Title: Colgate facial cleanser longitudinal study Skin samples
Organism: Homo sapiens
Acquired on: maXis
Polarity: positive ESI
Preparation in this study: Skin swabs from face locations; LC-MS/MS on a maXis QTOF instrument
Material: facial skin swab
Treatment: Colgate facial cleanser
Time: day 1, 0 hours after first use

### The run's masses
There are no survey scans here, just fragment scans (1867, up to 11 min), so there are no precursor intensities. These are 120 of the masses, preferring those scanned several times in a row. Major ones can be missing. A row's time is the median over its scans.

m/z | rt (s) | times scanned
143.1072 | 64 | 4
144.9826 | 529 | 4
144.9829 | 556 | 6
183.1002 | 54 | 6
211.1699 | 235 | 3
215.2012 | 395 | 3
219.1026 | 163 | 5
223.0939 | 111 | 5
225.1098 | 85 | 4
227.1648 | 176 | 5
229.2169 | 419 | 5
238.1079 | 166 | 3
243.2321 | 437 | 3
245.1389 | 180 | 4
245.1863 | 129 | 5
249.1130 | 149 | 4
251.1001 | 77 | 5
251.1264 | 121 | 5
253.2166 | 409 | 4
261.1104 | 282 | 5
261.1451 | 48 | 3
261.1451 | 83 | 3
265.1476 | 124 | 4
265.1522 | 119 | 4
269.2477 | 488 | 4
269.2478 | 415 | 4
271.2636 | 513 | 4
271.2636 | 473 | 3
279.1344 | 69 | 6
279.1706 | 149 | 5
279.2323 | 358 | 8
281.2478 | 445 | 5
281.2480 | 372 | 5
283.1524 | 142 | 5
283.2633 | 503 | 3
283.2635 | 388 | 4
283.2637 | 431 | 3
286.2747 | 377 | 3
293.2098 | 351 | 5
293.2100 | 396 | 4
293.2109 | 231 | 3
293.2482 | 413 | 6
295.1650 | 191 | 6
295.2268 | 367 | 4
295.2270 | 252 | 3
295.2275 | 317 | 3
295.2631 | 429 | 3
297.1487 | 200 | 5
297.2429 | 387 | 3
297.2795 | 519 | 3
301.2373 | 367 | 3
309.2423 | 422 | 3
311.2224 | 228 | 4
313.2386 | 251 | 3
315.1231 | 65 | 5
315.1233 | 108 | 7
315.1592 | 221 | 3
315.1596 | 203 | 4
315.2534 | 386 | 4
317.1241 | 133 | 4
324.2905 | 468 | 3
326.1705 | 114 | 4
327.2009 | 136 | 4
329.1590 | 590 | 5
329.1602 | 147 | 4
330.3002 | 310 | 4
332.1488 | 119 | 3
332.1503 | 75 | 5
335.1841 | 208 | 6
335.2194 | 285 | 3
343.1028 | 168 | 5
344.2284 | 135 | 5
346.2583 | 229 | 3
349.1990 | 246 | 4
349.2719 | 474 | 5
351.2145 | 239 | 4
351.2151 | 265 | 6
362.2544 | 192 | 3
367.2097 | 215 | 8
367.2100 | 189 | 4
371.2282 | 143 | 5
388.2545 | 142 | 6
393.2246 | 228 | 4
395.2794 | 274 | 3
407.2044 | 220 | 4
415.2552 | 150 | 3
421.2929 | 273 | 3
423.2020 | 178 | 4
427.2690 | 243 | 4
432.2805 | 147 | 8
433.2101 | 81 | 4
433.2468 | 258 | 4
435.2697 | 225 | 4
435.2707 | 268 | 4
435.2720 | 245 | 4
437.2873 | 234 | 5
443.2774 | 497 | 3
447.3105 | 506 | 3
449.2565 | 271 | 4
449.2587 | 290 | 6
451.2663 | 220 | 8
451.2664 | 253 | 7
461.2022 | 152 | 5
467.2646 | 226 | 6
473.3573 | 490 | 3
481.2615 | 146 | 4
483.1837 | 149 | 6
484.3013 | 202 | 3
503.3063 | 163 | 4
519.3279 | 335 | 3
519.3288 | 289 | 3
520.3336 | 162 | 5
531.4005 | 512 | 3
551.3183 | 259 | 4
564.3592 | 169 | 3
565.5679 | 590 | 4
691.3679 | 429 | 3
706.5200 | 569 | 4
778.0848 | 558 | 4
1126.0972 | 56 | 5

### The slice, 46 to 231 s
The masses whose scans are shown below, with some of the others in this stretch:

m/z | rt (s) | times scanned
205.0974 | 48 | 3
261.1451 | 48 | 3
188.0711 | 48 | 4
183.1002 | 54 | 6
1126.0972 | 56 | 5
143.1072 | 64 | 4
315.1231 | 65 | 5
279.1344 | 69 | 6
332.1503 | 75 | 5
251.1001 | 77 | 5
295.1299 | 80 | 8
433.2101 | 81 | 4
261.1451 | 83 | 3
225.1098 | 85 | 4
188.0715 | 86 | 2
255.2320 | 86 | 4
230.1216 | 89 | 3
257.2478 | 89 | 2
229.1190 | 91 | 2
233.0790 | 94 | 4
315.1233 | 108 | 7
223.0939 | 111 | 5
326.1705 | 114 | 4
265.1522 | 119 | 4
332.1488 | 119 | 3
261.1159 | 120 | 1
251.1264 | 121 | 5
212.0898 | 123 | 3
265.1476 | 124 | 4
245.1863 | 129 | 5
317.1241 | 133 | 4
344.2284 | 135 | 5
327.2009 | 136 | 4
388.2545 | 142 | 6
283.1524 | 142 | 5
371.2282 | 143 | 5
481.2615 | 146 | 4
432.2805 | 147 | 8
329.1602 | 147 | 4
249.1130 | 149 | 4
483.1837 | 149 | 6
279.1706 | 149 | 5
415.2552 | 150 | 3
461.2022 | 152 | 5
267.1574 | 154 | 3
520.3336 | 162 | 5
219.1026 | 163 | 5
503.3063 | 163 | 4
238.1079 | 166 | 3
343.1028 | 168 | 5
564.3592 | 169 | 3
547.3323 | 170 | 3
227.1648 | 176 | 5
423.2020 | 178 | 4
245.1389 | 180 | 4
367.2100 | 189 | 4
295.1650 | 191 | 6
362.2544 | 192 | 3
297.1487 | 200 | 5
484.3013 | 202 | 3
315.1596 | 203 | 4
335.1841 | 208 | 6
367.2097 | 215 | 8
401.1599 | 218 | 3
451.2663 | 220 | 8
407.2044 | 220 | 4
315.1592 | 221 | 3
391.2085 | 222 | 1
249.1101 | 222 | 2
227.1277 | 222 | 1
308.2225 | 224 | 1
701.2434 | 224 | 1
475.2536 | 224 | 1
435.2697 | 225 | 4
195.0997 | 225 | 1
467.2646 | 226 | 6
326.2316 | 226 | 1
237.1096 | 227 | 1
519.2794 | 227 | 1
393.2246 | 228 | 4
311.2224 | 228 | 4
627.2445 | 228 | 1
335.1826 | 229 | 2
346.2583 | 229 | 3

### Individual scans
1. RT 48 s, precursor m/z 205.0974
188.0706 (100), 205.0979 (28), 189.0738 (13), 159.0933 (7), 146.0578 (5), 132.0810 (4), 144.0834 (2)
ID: Composition C11H13N2O2+; not identified further. Confidence 1.00. Likely class: Indoles and derivatives.
Peak assignments: 132.0810 C9H10N+; 159.0933 C10H11N2+; 188.0706 C11H10NO2+; 205.0979 precursor

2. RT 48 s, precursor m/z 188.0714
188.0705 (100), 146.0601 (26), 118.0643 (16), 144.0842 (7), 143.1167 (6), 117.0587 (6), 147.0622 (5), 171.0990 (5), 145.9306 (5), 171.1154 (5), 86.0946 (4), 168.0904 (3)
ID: Composition C11H10NO2+; not identified further. Confidence 0.99.
Peak assignments: 118.0643 C8H8N+; 146.0601 C9H8NO+; 188.0705 precursor

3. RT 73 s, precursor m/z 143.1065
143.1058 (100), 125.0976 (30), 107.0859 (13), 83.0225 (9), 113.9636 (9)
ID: C8H15O2+; most likely C8H14O2 as [M+H]+. No structure assigned. Confidence 0.91.
Chance of each structure for C8H14O2 [M+H]+: gamma-Octanolactone, CCCCC1CCC(=O)O1: 21%; CCCC1CCCC(=O)O1: 7%; something else: 72%
Peak assignments: 107.0859 C8H11+; 125.0976 C8H13O+; 143.1058 precursor

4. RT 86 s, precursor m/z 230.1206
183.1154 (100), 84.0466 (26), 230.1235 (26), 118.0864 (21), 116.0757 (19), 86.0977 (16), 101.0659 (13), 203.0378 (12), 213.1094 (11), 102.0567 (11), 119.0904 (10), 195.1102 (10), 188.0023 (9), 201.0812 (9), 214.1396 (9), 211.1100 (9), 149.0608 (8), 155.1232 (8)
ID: Ion formula probably C10H17N2O4+. The selected precursor is its M+1 isotope peak.

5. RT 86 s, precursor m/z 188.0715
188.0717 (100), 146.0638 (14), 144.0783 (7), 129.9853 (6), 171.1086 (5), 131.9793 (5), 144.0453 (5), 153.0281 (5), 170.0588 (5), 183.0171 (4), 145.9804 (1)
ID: Ion formula probably C11H10NO2+.

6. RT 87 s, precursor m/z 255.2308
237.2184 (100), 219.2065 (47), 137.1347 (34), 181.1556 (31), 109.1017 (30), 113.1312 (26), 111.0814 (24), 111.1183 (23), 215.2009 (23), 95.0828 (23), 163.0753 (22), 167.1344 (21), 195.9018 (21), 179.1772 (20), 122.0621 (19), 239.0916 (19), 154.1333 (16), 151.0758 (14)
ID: C16H31O2+; most likely C16H30O2 as [M+H]+. No structure assigned.

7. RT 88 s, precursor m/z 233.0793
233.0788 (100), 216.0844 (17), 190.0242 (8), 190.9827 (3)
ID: Ion formula probably C11H14NaO4+. A better scan would help confirm this.

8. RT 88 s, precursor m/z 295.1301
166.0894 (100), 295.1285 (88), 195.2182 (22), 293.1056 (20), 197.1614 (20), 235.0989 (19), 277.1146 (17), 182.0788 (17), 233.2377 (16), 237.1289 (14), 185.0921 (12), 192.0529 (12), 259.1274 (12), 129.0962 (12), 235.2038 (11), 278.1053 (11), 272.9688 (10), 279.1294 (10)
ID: Composition C14H19N2O5+; not identified further. A better scan would help confirm this. Much of the strong signal is not assigned to this ion.

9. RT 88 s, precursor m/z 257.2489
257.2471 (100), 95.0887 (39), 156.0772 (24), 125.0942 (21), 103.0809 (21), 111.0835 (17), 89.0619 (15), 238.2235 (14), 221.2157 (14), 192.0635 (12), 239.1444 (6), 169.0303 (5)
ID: Ion formula probably C16H33O2+. A better scan would help confirm this. Much of the strong signal is not assigned to this ion.

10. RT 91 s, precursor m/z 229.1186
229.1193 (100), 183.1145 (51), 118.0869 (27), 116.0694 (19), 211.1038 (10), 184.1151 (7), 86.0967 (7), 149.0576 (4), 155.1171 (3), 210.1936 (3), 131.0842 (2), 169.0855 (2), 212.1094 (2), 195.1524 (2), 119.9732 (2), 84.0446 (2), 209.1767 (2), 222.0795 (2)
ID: C10H17N2O4+; most likely C10H16N2O4 as [M+H]+. No structure assigned. A better scan would help confirm this. Confidence 0.82.
Chance of each structure for C10H16N2O4 [M+H]+: Pyroglutamylvaline, CC(C)C(NC(=O)C1CCC(=O)N1)C(=O)O: 24%; something else: 76%
Peak assignments: 86.0967 C5H12N+; 118.0869 C5H12NO2+; 155.1171 C8H15N2O+; 169.0855 C9H13O3+; 183.1145 C9H15N2O2+; 229.1193 precursor

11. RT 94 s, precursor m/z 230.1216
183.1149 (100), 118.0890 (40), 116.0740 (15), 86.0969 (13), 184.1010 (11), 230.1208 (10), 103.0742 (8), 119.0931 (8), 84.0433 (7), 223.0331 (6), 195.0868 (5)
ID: C10H17N2O4+; most likely C10H16N2O4 as [M+H]+. No structure assigned. Confidence 0.82. Likely class: Carboxylic acids and derivatives. The selected precursor is its M+1 isotope peak.

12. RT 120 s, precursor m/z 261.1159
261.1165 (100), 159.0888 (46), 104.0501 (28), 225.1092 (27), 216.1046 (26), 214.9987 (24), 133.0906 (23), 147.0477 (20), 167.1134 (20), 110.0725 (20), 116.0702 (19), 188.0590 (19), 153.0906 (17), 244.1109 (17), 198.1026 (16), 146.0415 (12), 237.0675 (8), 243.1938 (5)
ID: Fragments with one fitting formula: 104.0501 C7H6N+. Formula: undetermined. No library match.

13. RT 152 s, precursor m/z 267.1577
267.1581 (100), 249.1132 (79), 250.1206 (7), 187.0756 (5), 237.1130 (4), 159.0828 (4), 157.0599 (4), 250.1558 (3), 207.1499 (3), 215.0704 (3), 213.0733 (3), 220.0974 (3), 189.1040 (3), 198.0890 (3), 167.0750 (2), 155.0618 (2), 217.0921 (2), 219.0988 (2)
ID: Ion formula probably C15H23O4+. A better scan would help confirm this.

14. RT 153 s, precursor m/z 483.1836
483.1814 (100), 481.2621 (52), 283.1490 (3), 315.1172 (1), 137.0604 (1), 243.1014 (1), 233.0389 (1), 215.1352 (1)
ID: Composition C21H32NaO11+; not identified further. This ion alone may not settle the call.

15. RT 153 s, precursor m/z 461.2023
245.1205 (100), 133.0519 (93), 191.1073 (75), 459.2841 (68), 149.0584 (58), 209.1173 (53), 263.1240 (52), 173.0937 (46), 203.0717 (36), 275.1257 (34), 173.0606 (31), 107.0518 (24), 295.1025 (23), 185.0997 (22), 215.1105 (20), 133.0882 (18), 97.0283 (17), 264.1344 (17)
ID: Composition C21H33O11+; not identified further. A better scan would help confirm this. Much of the strong signal is not assigned to this ion.

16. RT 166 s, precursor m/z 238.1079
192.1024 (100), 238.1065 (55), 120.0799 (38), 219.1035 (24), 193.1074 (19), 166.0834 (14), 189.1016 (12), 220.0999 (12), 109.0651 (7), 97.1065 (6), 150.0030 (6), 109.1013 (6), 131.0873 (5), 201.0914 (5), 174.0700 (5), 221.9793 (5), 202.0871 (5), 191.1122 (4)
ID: C12H16NO4+; most likely C12H15NO4 as [M+H]+. No structure assigned. Confidence 0.91. Likely class: Carboxylic acids and derivatives.
Chance of each structure for C12H15NO4 [M+H]+: N-lactoyl-phenylalanine, CC(O)C(=O)NC(Cc1ccccc1)C(=O)O: 20%; 3-hydroxypropionyl phenylalanine, O=C(CCO)NC(Cc1ccccc1)C(=O)O: 9%; 2-[(2-methoxyacetyl)amino]-3-phenylpropanoic acid, COCC(=O)NC(Cc1ccccc1)C(=O)O: 4%; something else: 67%
Peak assignments: 109.0651 C7H9O+; 109.1013 C8H13+; 120.0799 C8H10N+; 131.0873 C10H11+; 192.1024 C11H14NO2+; 202.0871 C12H12NO2+; 238.1065 precursor

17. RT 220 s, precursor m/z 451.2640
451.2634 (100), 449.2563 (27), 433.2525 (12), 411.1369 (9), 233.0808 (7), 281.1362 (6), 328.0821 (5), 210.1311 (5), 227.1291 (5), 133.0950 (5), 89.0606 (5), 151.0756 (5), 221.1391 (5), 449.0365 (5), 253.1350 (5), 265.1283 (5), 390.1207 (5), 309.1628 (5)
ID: Fragments with one fitting formula: 89.0606 C4H9O2+. Possible markers: 89.0606 (polyethylene glycol unit). Formula: undetermined. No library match.

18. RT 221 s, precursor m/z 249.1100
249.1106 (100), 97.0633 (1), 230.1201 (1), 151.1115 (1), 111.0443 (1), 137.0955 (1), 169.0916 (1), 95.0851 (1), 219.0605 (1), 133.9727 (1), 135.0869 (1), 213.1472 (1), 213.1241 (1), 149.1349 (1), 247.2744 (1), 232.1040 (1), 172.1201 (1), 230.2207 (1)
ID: Ion formula probably C12H18NaO4+. A better scan would help confirm this.

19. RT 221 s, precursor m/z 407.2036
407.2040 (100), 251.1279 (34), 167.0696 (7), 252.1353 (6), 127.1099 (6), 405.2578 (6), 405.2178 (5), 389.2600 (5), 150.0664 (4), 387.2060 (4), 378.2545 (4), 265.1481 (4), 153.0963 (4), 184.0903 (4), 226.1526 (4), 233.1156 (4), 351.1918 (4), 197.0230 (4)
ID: Ion formula probably C22H31O7+. A better scan would help confirm this. Confidence 0.70.
Peak assignments: 167.0696 C9H11O3+; 251.1279 C14H19O4+; 407.2040 precursor

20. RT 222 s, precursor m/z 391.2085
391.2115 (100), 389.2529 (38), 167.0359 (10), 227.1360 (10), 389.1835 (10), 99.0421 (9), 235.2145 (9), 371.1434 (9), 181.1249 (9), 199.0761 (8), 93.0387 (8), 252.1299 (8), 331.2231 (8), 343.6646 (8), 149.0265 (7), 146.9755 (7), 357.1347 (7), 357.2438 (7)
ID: Ion formula probably C20H32NaO6+. A better scan would help confirm this.

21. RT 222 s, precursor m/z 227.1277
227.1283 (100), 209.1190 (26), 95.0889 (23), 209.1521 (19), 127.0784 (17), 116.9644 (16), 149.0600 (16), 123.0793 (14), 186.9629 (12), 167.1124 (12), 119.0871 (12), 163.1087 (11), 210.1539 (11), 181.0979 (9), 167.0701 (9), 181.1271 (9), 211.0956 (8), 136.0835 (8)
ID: Composition C12H19O4+; not identified further.

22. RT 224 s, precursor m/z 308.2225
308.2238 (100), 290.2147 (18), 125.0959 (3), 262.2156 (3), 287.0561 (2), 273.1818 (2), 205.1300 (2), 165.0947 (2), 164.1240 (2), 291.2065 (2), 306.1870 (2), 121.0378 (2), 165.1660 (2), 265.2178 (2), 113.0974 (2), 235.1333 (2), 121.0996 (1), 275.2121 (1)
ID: C18H30NO3+; most likely C18H29NO3 as [M+H]+. No structure assigned. Confidence 0.85.
Chance of each structure for C18H29NO3 [M+H]+: O=C(O)CC1(CN2CC3(CCCCC3)CC2=O)CCCCC1: 38%; something else: 62%
Peak assignments: 113.0974 C7H13O+; 125.0959 C8H13O+; 235.1333 C14H19O3+; 262.2156 C17H28NO+; 265.2178 C17H29O2+; 290.2147 C18H28NO2+; 308.2238 precursor

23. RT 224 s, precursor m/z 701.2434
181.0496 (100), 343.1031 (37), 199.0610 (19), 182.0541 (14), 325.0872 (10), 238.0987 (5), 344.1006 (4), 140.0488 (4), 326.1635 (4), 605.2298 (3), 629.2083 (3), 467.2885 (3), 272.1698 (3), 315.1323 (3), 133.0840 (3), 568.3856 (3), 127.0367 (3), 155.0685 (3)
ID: C35H41O15+; most likely C35H40O15 as [M+H]+. No structure assigned. Confidence 0.77.
Chance of each structure for C35H40O15 [M+H]+: COc1cc(C2OCC3C(c4ccc(OC5OC(COC(=O)c6cc(OC)c(O)c(OC)c6)C(O)C(O)C5O)c(OC)c4)OCC23)ccc1O (in silico): 19%; something else: 81%
Peak assignments: 181.0496 C9H9O4+; 199.0610 C9H11O5+; 325.0872 C22H13O3+; 343.1031 C15H19O9+

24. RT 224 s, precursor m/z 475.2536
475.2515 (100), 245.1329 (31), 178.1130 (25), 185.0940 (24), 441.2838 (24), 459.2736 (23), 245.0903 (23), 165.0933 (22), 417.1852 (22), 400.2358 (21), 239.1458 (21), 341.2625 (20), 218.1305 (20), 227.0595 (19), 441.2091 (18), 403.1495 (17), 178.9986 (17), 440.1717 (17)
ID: Ion formula probably C21H40NaO10+. This ion alone may not settle the call. Much of the strong signal is not assigned to this ion.

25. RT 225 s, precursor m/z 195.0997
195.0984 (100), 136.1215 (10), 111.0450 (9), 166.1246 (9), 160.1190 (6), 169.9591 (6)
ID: Composition C9H16NaO3+; not identified further. A better scan would help confirm this.

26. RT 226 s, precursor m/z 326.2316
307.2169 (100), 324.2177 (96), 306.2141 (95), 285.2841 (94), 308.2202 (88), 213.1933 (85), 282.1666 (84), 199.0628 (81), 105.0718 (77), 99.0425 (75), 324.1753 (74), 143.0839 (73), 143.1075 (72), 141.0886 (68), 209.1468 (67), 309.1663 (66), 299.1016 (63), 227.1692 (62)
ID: Ion formula probably C18H32NO4+. Much of the strong signal is not assigned to this ion.

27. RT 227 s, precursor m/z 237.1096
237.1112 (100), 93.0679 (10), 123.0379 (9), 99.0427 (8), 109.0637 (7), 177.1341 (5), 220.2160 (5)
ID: Ion formula probably C11H18NaO4+. Confidence 0.73.
Chance of each structure for C11H18O4 [M+Na]+: Citreodiol, COC(=O)C(C)=CC=CC(C)(O)C(C)O: 6%; C=C(C(=O)OCC(C)C)C(C)OC(C)=O (in silico): 5%; something else: 89%
Peak assignments: 99.0427 C3H8NaO2+; 109.0637 C5H10NaO+; 237.1112 precursor

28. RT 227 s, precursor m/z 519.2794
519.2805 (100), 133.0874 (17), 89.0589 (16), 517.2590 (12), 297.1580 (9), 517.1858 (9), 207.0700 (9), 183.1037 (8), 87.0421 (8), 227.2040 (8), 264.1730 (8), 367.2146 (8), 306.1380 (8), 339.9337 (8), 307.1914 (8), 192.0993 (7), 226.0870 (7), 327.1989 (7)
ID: Composition C25H43O11+; not identified further. A better scan would help confirm this.

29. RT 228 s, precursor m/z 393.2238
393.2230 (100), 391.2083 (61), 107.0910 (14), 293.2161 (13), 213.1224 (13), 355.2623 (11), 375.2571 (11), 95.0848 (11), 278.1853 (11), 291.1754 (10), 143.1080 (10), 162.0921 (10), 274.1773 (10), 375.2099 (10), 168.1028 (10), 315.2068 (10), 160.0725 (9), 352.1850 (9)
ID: Ion formula probably C20H34NaO6+. A better scan would help confirm this.

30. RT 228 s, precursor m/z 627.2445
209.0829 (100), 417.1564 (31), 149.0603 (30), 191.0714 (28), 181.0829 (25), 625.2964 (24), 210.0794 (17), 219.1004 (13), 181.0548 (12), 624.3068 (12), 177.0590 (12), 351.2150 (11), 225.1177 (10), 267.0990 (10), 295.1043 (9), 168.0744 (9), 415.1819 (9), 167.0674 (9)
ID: Ion formula probably C31H40NaO12+. A better scan would help confirm this. Confidence 0.77.
Peak assignments: 149.0603 C9H9O2+; 167.0674 C7H12NaO3+; 181.0829 C8H14NaO3+; 191.0714 C11H11O3+; 209.0829 C11H13O4+; 219.1004 C11H16NaO3+; 267.0990 C15H16NaO3+; 295.1043 C11H19O9+; 415.1819 C16H31O12+

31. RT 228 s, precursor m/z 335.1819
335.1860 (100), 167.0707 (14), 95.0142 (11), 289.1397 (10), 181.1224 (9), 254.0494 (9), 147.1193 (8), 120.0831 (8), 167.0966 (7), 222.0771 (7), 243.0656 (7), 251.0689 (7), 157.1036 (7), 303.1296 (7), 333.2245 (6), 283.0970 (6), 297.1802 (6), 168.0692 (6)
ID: Ion formula probably C17H28NaO5+. A better scan would help confirm this.

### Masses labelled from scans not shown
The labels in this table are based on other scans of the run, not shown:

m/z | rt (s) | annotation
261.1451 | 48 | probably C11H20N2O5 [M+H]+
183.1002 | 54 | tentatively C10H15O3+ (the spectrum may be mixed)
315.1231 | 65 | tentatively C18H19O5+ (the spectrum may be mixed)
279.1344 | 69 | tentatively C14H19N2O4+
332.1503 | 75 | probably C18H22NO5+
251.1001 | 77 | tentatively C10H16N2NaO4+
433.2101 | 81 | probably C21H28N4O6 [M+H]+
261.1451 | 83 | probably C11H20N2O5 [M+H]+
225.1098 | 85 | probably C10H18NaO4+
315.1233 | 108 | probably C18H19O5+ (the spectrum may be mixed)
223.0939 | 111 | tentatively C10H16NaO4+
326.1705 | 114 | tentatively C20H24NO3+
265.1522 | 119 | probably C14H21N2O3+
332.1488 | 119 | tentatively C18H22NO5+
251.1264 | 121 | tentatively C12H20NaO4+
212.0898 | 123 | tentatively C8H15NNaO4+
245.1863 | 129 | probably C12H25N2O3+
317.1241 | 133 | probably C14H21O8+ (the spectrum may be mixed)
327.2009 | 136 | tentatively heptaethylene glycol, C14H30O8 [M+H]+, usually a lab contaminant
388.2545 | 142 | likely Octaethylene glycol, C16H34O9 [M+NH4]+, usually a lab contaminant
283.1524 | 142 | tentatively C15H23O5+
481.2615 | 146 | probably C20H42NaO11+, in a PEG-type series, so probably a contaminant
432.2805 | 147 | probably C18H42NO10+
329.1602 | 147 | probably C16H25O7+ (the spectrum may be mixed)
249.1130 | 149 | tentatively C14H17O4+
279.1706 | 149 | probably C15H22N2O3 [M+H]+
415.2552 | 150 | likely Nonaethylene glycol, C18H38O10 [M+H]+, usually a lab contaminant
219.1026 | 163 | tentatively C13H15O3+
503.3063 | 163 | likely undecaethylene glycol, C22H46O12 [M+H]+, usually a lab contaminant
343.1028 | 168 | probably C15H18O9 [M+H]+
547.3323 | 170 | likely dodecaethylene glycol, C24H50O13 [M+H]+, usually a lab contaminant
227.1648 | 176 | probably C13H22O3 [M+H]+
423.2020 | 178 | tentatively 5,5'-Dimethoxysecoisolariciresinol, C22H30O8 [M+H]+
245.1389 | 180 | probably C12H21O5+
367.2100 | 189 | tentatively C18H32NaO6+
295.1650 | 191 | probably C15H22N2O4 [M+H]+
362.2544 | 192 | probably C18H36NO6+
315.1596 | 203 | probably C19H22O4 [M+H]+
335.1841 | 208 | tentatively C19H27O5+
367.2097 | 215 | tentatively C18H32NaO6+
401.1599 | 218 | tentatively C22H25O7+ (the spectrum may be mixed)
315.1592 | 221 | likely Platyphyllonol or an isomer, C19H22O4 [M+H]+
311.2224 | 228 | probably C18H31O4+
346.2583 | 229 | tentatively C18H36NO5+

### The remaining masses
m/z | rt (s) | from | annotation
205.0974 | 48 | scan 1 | C11H13N2O2+
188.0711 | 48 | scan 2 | C11H10NO2+
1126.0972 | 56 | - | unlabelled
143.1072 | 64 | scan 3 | probably C8H14O2 [M+H]+
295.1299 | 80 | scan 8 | probably C14H19N2O5+ (the spectrum may be mixed)
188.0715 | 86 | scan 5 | tentatively C11H10NO2+
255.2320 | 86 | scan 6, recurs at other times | probably C16H30O2 [M+H]+ (perhaps background, or a peak's tail)
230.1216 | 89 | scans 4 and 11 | perhaps an isotope peak of C10H17N2O4+
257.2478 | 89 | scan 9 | tentatively C16H33O2+ (the spectrum may be mixed)
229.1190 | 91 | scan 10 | probably C10H16N2O4 [M+H]+
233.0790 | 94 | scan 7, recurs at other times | tentatively C11H14NaO4+ (perhaps background, or a peak's tail)
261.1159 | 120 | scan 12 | unlabelled
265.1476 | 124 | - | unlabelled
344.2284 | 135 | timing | probably [M+NH4]+ of the molecule that gives 327.2009 (tentatively heptaethylene glycol), usually a lab contaminant
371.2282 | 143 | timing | probably [M+H]+ of the molecule that gives 388.2545 (likely Octaethylene glycol), usually a lab contaminant
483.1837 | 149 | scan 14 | probably C21H32NaO11+
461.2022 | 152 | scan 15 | probably C21H33O11+ (the spectrum may be mixed)
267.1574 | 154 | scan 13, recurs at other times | tentatively C15H23O4+ (perhaps background, or a peak's tail)
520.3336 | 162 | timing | probably [M+NH4]+ of the molecule that gives 503.3063 (likely undecaethylene glycol), usually a lab contaminant
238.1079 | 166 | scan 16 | probably C12H15NO4 [M+H]+
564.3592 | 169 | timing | probably [M+NH4]+ of the molecule that gives 547.3323 (likely dodecaethylene glycol), usually a lab contaminant
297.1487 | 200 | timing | probably [M+H-H2O]+ of the molecule that gives 315.1596 (C19H22O4)
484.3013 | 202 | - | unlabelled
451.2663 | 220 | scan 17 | unlabelled
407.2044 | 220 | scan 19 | tentatively C22H31O7+
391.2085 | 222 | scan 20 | tentatively C20H32NaO6+
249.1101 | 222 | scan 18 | tentatively C12H18NaO4+
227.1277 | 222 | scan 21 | probably C12H19O4+
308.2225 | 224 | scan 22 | probably C18H29NO3 [M+H]+
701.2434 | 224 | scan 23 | probably C35H40O15 [M+H]+
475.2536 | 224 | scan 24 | tentatively C21H40NaO10+ (the spectrum may be mixed)
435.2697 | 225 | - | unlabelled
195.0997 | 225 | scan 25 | probably C9H16NaO3+
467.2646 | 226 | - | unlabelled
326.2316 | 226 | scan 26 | tentatively C18H32NO4+ (the spectrum may be mixed)
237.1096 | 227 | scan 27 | tentatively C11H18NaO4+
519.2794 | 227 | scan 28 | probably C25H43O11+
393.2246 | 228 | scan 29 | tentatively C20H34NaO6+
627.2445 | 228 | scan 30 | tentatively C31H40NaO12+
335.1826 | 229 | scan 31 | tentatively C17H28NaO5+

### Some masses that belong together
- At 136 s, 2 masses probably come from one molecule, tentatively heptaethylene glycol (C14H30O8), usually a lab contaminant: 327.2009 [M+H]+ and 344.2284 [M+NH4]+.
- At 142 s, 2 masses probably come from one molecule, likely Octaethylene glycol (C16H34O9), usually a lab contaminant: 388.2545 [M+NH4]+ and 371.2282 [M+H]+.
- At 163 s, 2 masses probably come from one molecule, likely undecaethylene glycol (C22H46O12), usually a lab contaminant: 503.3063 [M+H]+ and 520.3336 [M+NH4]+.
- At 170 s, 2 masses probably come from one molecule, likely dodecaethylene glycol (C24H50O13), usually a lab contaminant: 547.3323 [M+H]+ and 564.3592 [M+NH4]+.
- At 203 s, 2 masses probably come from one molecule, C19H22O4: 315.1596 [M+H]+ and 297.1487 [M+H-H2O]+.